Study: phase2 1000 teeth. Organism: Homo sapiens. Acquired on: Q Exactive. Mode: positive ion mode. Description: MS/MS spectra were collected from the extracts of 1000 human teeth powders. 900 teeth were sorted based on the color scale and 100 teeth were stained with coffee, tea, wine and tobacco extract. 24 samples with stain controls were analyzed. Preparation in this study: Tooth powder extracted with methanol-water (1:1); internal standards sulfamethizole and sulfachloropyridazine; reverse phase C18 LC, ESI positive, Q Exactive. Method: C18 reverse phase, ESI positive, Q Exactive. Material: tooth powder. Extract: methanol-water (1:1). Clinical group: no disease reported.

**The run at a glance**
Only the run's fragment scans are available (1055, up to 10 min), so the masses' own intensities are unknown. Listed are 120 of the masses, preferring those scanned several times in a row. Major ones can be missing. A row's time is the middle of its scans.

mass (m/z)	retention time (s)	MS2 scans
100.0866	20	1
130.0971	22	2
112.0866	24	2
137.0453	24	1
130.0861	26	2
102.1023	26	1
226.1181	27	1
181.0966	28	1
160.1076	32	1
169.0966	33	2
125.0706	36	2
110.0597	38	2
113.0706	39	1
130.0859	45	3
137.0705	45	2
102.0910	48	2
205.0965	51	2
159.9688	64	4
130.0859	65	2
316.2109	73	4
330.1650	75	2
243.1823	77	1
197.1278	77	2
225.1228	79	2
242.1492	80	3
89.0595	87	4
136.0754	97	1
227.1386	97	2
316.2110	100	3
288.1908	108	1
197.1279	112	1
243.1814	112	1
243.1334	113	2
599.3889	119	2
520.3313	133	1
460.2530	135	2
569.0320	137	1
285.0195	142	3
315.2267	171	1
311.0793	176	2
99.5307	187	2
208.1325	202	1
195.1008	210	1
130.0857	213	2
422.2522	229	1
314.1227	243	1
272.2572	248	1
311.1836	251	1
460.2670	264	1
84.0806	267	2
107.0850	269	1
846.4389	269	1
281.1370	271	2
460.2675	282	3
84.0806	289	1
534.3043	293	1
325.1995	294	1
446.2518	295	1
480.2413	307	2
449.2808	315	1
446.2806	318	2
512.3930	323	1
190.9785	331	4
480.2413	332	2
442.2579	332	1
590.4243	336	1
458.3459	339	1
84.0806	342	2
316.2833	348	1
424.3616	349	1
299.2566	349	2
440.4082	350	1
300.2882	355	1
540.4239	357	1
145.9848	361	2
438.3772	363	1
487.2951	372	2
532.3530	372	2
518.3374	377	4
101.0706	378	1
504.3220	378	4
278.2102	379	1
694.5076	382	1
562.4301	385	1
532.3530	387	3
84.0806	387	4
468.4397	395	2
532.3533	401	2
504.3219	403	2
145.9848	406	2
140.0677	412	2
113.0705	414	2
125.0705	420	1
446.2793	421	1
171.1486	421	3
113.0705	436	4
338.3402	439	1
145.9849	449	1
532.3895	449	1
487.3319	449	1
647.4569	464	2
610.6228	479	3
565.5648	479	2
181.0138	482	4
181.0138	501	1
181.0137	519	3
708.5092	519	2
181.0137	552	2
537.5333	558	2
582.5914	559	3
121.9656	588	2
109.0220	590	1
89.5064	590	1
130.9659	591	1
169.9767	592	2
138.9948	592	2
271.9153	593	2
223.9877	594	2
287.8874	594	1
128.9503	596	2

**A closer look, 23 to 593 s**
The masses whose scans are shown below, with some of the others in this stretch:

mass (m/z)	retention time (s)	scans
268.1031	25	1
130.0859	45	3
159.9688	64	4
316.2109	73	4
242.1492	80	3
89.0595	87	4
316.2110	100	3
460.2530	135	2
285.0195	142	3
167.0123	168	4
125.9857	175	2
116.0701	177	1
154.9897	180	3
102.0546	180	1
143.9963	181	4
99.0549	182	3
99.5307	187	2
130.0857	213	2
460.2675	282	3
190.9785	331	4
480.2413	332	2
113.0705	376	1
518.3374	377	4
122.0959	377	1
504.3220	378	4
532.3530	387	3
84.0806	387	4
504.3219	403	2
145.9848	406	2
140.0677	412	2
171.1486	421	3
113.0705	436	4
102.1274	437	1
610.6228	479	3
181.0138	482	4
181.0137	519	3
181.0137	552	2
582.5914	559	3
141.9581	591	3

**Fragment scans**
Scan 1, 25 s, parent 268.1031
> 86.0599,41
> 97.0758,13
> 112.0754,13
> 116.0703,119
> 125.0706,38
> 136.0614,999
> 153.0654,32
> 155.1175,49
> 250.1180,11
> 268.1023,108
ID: Likely Adenosine, Nc1ncnc2c1ncn2C1OC(CO)C(O)C1O (C10H13N5O4, [M+H]+).
Structure candidates for C10H13N5O4 [M+H]+, most likely first:
Adenosine, Nc1ncnc2c1ncn2C1OC(CO)C(O)C1O 0.71
none of these 0.29
Peaks:
86.0599 = C4H8NO+
116.0703 = C5H10NO2+
136.0614 = C5H6N5+ protonated adenine
268.1023 = precursor

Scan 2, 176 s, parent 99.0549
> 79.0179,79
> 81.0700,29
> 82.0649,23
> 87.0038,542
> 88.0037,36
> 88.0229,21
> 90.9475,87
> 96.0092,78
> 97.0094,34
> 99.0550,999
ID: Ion formula C4H7N2O+; adduct and structure open. This scan alone may not settle the call.

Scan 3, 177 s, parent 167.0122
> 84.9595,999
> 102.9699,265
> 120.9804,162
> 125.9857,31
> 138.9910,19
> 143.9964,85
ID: Reads as inorganic or metal-containing ion.

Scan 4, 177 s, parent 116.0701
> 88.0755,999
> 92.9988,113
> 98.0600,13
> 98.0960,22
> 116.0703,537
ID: C5H10NO2+; most likely C5H9NO2 as [M+H]+. No structure assigned.
Peaks:
88.0755 = C4H10NO+
116.0703 = precursor

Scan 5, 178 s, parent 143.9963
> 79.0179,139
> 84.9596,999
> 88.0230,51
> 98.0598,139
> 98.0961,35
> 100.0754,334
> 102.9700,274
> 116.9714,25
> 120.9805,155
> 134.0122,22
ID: Reads as calcium adduct ion (CaC3H6NO3+).

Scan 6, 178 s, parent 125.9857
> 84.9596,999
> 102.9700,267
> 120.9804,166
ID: Reads as calcium adduct ion (CaC3H4NO2+).

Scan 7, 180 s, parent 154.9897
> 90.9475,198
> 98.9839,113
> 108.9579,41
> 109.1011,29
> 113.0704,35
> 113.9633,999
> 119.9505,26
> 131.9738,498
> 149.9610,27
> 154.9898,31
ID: Reads as inorganic or metal-containing ion.

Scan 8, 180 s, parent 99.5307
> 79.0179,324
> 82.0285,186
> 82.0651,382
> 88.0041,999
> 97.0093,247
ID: Unassigned.

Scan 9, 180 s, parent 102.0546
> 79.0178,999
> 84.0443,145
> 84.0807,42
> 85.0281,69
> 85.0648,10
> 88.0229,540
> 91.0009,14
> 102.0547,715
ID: C4H8NO2+; most likely C4H7NO2 as [M+H]+. No structure assigned.

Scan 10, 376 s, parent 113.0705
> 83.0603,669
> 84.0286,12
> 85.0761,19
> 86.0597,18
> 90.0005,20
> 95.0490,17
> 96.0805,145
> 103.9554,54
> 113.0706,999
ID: C5H9N2O+; most likely C5H8N2O as [M+H]+. No structure assigned.
Structure candidates for C5H8N2O [M+H]+, most likely first:
(1-methylpyrazol-4-yl)methanol, Cn1cc(CO)cn1 0.04
2H-pyrimidin-1-ylmethanol, OCN1C=CC=NC1 0.04
(2-methylpyrazol-3-yl)methanol, Cn1nccc1CO 0.04
(4-methylpyrazol-1-yl)methanol, Cc1cnn(CO)c1 0.04
none of these 0.84
Peaks:
83.0603 = C4H7N2+
113.0706 = precursor

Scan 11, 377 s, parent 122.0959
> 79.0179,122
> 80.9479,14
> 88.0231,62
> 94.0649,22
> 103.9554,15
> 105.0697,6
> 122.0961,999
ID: C8H12N+; most likely C8H11N as [M+H]+. No structure assigned.

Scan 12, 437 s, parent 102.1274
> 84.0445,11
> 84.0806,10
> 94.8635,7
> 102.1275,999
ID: Ion formula C6H16N+; adduct and structure open.

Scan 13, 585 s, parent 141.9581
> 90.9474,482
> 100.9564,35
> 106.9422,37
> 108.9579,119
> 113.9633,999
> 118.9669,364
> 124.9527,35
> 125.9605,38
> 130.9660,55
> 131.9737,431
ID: Reads as inorganic or metal-containing ion.

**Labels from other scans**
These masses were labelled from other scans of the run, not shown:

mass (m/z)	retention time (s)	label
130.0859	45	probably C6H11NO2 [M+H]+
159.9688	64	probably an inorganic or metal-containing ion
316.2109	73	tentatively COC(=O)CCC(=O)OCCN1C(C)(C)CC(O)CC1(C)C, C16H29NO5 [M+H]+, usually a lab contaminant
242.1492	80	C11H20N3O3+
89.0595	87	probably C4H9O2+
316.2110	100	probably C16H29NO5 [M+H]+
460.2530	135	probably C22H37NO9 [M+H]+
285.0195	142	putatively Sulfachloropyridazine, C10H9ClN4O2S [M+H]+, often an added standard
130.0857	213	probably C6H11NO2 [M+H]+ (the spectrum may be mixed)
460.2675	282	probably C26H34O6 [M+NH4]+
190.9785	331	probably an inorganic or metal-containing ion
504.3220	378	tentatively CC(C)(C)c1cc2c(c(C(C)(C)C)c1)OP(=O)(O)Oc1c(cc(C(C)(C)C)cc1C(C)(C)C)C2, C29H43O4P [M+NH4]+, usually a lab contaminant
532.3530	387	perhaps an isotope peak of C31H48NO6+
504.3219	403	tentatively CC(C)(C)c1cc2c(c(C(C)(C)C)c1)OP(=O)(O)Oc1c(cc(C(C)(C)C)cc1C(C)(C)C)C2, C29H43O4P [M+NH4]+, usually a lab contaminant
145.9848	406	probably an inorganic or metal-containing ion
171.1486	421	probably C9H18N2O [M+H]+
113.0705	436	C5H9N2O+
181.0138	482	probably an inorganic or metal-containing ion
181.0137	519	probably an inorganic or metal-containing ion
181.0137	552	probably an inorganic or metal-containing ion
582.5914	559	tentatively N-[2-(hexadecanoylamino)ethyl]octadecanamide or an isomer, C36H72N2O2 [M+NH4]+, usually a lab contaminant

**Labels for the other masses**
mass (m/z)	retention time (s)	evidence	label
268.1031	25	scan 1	likely Adenosine, C10H13N5O4 [M+H]+
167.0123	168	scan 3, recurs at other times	probably an inorganic or metal-containing ion (perhaps background, or a peak's tail)
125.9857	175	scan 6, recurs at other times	probably a calcium adduct ion (perhaps background, or a peak's tail)
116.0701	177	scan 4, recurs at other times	probably C5H9NO2 [M+H]+ (perhaps background, or a peak's tail)
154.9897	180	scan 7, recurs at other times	probably an inorganic or metal-containing ion (perhaps background, or a peak's tail)
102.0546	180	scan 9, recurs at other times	probably C4H7NO2 [M+H]+ (perhaps background, or a peak's tail)
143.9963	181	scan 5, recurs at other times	probably a calcium adduct ion (perhaps background, or a peak's tail)
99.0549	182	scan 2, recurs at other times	probably C4H7N2O+ (perhaps background, or a peak's tail)
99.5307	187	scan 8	unknown
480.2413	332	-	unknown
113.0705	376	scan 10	probably C5H8N2O [M+H]+
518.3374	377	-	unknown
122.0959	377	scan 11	probably C8H11N [M+H]+
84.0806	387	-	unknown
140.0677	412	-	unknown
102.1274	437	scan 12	probably C6H16N+
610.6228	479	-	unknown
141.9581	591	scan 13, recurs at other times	probably an inorganic or metal-containing ion (perhaps background, or a peak's tail)